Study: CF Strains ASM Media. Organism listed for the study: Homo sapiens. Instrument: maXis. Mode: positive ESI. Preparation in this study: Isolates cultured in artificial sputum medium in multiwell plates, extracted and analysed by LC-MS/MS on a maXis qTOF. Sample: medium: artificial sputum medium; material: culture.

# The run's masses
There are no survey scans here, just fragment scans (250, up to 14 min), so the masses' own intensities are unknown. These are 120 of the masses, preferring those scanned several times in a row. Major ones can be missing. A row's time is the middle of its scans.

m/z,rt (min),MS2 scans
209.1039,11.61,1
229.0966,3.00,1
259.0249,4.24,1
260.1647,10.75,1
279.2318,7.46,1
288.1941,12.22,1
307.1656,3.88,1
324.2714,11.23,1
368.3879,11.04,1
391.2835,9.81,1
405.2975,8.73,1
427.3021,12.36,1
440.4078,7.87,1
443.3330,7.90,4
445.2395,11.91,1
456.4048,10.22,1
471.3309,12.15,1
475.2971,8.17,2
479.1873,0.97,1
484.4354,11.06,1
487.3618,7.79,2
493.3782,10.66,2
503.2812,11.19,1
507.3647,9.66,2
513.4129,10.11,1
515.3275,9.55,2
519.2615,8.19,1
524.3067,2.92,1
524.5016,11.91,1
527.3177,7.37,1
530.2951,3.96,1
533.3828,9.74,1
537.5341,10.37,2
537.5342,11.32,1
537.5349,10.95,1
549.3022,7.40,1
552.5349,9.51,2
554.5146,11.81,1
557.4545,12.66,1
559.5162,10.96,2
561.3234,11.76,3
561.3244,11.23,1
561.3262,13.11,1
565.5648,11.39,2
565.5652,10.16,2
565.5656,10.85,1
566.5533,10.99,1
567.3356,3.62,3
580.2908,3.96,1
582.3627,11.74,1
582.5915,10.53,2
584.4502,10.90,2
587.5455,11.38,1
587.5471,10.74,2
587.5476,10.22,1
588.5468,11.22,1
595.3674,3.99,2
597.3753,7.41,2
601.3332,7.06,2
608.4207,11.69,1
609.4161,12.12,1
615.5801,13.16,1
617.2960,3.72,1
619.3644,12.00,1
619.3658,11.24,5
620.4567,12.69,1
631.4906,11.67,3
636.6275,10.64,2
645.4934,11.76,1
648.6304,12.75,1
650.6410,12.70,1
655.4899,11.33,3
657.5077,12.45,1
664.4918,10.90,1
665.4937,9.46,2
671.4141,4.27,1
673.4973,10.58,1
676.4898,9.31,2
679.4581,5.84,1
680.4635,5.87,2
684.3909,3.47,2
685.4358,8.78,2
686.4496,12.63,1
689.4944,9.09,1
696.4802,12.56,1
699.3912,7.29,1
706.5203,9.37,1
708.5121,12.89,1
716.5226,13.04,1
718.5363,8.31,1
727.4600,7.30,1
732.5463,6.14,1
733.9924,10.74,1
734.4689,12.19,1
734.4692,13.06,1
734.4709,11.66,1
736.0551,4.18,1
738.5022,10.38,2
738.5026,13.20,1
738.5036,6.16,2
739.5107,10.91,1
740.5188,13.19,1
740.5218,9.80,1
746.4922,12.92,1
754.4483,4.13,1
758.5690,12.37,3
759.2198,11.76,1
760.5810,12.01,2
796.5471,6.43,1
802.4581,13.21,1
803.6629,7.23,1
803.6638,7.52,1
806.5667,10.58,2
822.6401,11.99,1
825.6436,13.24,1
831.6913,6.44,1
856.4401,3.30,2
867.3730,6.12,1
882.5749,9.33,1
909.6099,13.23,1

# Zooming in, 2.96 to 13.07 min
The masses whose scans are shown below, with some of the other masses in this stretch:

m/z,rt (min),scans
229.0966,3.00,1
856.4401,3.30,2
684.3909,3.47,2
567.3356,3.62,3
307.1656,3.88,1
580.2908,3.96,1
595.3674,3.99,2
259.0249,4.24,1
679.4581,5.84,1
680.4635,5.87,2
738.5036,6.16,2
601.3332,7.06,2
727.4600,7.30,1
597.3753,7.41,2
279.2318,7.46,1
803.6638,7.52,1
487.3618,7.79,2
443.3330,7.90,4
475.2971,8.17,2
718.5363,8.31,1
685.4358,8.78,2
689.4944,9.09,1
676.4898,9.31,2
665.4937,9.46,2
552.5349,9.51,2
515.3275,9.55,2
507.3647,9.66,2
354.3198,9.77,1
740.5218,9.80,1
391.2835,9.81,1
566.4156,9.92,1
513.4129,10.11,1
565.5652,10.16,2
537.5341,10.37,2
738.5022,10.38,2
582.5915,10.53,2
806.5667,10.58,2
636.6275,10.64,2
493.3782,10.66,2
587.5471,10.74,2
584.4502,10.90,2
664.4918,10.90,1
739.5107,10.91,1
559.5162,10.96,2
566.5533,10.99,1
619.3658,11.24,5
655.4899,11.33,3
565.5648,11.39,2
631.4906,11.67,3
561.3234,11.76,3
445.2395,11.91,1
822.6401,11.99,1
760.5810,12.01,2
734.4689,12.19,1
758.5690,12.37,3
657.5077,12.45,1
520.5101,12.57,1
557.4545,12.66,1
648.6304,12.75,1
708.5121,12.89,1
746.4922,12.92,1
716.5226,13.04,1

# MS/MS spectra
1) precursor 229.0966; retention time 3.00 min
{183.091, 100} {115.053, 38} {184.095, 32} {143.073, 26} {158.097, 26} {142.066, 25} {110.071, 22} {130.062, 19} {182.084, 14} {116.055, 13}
Likely formula C13H12N2O2 ([M+H]+, ion C13H13N2O2+). A better scan would help confirm this.
Assigned peaks:
m/z 183.091 C12H11N2+ (loss of CH2O2)
m/z 158.097 C11H12N+ (loss of C2HNO2)
m/z 142.066 C10H8N+ (loss of C3H5NO2)
Candidates for C13H12N2O2 [M+H]+, with the chance of each:
CC1=NC(C(=O)O)Cc2c1[nH]c1ccccc21, p=0.11
none of these, p=0.89

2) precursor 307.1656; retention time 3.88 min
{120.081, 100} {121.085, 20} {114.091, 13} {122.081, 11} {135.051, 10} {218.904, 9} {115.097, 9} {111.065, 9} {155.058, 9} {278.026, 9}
Likely formula C16H22N2O4 ([M+H]+, ion C16H23N2O4+).
Assigned peaks:
m/z 122.081 C4H12NO3+ (loss of C12H11NO)
m/z 120.081 C8H10N+ (loss of C8H13NO4)
m/z 114.091 C6H12NO+ (loss of C10H11NO3)

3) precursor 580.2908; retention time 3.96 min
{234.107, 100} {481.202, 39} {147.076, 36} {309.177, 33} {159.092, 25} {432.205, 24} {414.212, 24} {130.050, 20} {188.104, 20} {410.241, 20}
Low-mass fragments fit 147.076 C5H11N2O3+, 130.050 C5H8NO3+.

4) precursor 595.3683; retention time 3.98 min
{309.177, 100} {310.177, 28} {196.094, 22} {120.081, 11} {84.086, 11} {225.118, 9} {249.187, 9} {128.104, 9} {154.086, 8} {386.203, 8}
Low-mass fragments fit 120.081 C8H10N+.

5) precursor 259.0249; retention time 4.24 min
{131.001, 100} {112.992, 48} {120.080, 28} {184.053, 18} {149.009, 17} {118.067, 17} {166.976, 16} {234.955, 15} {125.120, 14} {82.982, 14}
No confident match or formula.

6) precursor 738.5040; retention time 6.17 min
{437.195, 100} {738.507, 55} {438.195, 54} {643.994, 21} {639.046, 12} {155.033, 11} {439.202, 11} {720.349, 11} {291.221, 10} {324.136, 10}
Best ion formula, uncertain: C41H73NO8P+.
Assigned peaks:
m/z 738.507 C41H73NO8P+ (precursor)
m/z 155.033 C7H7O4+

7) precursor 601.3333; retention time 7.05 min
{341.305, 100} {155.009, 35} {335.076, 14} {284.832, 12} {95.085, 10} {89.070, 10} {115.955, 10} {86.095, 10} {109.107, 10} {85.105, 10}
Probably LPI 18:0, C27H53O12P, as [M+H]+.
Assigned peaks:
m/z 341.305 C21H41O3+
m/z 335.076 C9H20O11P+
m/z 95.085 C7H11+

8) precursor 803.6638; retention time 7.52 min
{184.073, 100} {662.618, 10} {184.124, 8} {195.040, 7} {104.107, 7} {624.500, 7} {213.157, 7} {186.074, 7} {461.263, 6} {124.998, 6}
Best ion formula, uncertain: C45H92N2O7P+. Class: Glycerophospholipids.
Assigned peaks:
m/z 662.618 C39H85NO4P+ (loss of C6H7NO3)
m/z 624.500 C33H71NO7P+ (loss of C12H21N)
m/z 184.073 C5H15NO4P+
m/z 124.998 C4HN2O3+
m/z 104.107 C5H14NO+

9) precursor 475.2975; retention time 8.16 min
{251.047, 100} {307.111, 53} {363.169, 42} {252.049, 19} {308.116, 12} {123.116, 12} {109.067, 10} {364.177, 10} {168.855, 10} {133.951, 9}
Best ion formula, uncertain: C28H44O4P+. Class: Organic phosphoric acids and derivatives.
Assigned peaks:
m/z 307.111 C16H20O4P+ (loss of C12H24)
m/z 251.047 C12H12O4P+
m/z 123.116 C9H15+
Candidates for C28H43O4P [M+H]+, with the chance of each:
CC(C)(C)CC(C)(C)c1ccc(OP(=O)(O)Oc2ccc(C(C)(C)CC(C)(C)C)cc2)cc1, p=0.20
bis(2,4-ditert-butylphenyl) hydrogen phosphate, CC(C)(C)c1ccc(OP(=O)(O)Oc2ccc(C(C)(C)C)cc2C(C)(C)C)c(C(C)(C)C)c1, p=0.06
bis(4-tert-butylphenyl) 2-ethylhexyl phosphate, CCCCC(CC)COP(=O)(Oc1ccc(C(C)(C)C)cc1)Oc1ccc(C(C)(C)C)cc1, p=0.06
none of these, p=0.68

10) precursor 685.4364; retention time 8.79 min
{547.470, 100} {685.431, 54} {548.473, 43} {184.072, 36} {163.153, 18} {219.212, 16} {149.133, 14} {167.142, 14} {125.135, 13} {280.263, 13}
Low-mass fragments fit 149.133 C11H17+.

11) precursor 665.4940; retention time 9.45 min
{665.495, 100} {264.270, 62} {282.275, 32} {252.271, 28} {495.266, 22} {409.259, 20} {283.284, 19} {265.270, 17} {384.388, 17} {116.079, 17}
Best ion formula, uncertain: C35H71NO8P+. The selected precursor is its M+1 isotope peak.

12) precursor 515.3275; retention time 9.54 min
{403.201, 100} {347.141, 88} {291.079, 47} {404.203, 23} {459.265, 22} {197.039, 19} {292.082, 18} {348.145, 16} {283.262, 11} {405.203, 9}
Likely formula C31H47O4P ([M+H]+, ion C31H48O4P+).
Assigned peaks:
m/z 459.265 C27H40O4P+ (loss of C4H8)
m/z 403.201 C23H32O4P+ (loss of C8H16)
m/z 347.141 C19H24O4P+ (loss of C12H24)
m/z 291.079 C15H16O4P+
Candidates for C31H47O4P [M+H]+, with the chance of each:
CC(=O)CP(=O)(Oc1ccc(C(C)(C)C)cc1C(C)(C)C)Oc1ccc(C(C)(C)C)cc1C(C)(C)C (in silico), p=0.06
CC(C)(C)c1cc2c(c(C(C)(C)C)c1)OP(=O)(O)Oc1c(cc(C(C)(C)C)cc1C(C)(C)C)CCC2, p=0.06
none of these, p=0.88

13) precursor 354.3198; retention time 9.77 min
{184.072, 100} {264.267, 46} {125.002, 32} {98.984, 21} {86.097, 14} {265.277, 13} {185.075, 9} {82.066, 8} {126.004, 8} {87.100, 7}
Low-mass fragments fit 86.097 C5H12N+, 82.066 C5H8N+.

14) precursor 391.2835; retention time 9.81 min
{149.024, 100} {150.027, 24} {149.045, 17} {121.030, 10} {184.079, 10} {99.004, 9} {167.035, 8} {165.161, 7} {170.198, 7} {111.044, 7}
Likely formula C24H38O4 ([M+H]+, ion C24H39O4+). Class: Benzene and substituted derivatives.
Assigned peaks:
m/z 167.035 C8H7O4+
m/z 149.024 C8H5O3+
m/z 111.044 C6H7O2+

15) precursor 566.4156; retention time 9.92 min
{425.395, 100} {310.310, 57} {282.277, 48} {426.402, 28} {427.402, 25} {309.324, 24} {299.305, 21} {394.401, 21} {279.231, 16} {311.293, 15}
Lipid: LPE 24:0 (C29H60NO7P, [M+H]+).
Assigned peaks:
m/z 311.293 C20H39O2+
m/z 310.310 C20H40NO+
m/z 279.231 C18H31O2+

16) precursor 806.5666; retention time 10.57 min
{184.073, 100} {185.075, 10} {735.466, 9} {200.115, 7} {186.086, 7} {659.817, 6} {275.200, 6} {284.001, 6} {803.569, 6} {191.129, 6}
PC 38:6, C46H80NO8P, [M+H]+; phosphatidylcholine by its class-specific fragments.
Assigned peaks:
m/z 275.200 C18H27O2+
m/z 191.129 C9H19O4+
m/z 184.073 C5H15NO4P+

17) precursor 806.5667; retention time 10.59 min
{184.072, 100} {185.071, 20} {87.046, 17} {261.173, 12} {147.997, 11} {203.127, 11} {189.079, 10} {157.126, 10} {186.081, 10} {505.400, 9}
Fragments are those of a phosphatidylcholine. Mass fits PC 38:6, C46H80NO8P, as [M+H]+.
Assigned peaks:
m/z 505.400 C28H58O5P+
m/z 203.127 C10H19O4+
m/z 184.072 C5H15NO4P+

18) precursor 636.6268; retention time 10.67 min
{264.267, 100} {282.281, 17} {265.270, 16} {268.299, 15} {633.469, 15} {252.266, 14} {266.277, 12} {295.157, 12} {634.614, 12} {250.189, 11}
[M+H]+ of Cer 18:1;O2/23:0, C41H81NO3 (rule-based lipid annotation).
Assigned peaks:
m/z 282.281 C18H36NO+
m/z 268.299 C18H38N+
m/z 264.267 C18H34N+

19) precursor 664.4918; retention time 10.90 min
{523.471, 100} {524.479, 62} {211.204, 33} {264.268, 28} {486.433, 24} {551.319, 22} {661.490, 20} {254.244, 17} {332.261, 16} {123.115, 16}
phosphatidylethanolamine; PE 30:0; C35H70NO8P; [M+H]+.
Assigned peaks:
m/z 523.471 C33H63O4+ (loss of C2H8NO4P)
m/z 486.433 C32H56NO2+
m/z 332.261 C21H34NO2+
m/z 264.268 C18H34N+
m/z 211.204 C14H27O+

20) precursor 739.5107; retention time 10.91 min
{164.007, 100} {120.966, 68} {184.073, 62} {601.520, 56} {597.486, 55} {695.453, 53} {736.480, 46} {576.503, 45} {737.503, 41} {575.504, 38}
Unknown.

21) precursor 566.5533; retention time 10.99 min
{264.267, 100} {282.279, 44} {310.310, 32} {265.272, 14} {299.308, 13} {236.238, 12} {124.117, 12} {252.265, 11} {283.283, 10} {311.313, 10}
Level 3: Cer 18:1;O2/18:0 | C36H71NO3 | [M+H]+.
Assigned peaks:
m/z 310.310 C20H40NO+
m/z 282.279 C18H36NO+
m/z 264.267 C18H34N+
m/z 236.238 C16H30N+

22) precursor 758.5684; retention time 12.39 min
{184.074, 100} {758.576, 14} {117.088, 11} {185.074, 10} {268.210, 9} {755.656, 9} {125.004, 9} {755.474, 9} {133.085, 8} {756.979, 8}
Level 3: PC 34:2 | C42H80NO8P | [M+H]+. Only the total of carbons and double bonds is known.
Assigned peaks:
m/z 758.576 C42H81NO8P+ (precursor)
m/z 184.074 C5H15NO4P+

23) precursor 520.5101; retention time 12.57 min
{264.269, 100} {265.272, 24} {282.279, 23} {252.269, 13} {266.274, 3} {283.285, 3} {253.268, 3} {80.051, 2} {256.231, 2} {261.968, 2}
Level 3: Cer 18:1;O2/16:0 | C34H67NO3 | [M+H-H2O]+. Double-bond positions are not determined.
Assigned peaks:
m/z 282.279 C18H36NO+
m/z 264.269 C18H34N+
m/z 252.269 C17H34N+

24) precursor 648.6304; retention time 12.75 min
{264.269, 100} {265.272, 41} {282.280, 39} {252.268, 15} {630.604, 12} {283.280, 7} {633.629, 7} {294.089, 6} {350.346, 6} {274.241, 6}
[M+H]+ of Cer 18:1;O2/24:1, C42H81NO3 (rule-based lipid annotation).
Assigned peaks:
m/z 282.280 C18H36NO+
m/z 264.269 C18H34N+
m/z 252.268 C17H34N+

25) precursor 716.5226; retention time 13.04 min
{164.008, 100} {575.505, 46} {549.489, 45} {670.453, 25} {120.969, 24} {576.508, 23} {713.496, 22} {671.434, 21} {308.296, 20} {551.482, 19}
Lipid: PE 34:2 (C39H74NO8P, [M+H]+).
Assigned peaks:
m/z 575.505 C37H67O4+ (loss of C2H8NO4P)
m/z 549.489 C35H65O4+ (loss of C4H10NO4P)
m/z 308.296 C20H38NO+
m/z 120.969 C2H2O4P+

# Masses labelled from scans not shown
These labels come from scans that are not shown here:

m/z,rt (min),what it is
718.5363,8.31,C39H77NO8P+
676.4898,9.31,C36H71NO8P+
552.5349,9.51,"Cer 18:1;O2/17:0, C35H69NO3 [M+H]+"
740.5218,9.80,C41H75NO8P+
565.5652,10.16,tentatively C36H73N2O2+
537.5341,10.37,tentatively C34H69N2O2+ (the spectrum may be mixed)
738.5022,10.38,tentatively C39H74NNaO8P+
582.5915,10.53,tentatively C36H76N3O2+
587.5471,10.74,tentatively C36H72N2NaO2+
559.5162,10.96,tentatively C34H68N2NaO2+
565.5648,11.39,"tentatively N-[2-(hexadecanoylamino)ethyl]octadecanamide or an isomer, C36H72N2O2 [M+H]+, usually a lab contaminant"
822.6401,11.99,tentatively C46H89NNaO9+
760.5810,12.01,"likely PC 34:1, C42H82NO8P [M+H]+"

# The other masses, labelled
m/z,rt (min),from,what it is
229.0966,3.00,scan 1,probably C13H12N2O2 [M+H]+
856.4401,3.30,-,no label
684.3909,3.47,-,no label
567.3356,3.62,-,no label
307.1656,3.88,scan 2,probably C16H22N2O4 [M+H]+
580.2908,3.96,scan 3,no label
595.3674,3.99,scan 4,no label
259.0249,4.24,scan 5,no label
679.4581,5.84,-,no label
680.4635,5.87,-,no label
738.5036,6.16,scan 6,tentatively C41H73NO8P+
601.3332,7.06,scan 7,"likely LPI 18:0, C27H53O12P [M+H]+"
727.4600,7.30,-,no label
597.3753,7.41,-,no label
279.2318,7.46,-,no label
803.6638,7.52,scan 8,tentatively C45H92N2O7P+
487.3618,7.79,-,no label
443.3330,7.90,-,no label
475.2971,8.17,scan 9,tentatively C28H44O4P+
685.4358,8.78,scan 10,no label
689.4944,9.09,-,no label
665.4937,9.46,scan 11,perhaps an isotope peak of C35H71NO8P+
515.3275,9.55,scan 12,probably C31H47O4P [M+H]+
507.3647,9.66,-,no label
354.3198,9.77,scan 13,no label
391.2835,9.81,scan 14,probably C24H38O4 [M+H]+
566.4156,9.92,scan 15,"LPE 24:0, C29H60NO7P [M+H]+"
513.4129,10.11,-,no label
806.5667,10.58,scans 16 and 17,"PC 38:6, C46H80NO8P [M+H]+"
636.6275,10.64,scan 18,"Cer 18:1;O2/23:0, C41H81NO3 [M+H]+"
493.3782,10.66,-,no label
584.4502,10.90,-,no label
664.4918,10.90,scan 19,"PE 30:0, C35H70NO8P [M+H]+"
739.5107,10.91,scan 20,no label
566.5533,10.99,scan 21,"Cer 18:1;O2/18:0, C36H71NO3 [M+H]+"
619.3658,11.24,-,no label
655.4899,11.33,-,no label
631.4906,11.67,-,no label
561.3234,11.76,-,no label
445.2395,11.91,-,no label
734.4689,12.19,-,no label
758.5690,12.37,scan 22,"PC 34:2, C42H80NO8P [M+H]+"
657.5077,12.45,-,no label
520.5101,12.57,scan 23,"Cer 18:1;O2/16:0, C34H67NO3 [M+H-H2O]+"
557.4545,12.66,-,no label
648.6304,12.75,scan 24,"Cer 18:1;O2/24:1, C42H81NO3 [M+H]+"
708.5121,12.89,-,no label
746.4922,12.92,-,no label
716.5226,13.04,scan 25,"PE 34:2, C39H74NO8P [M+H]+"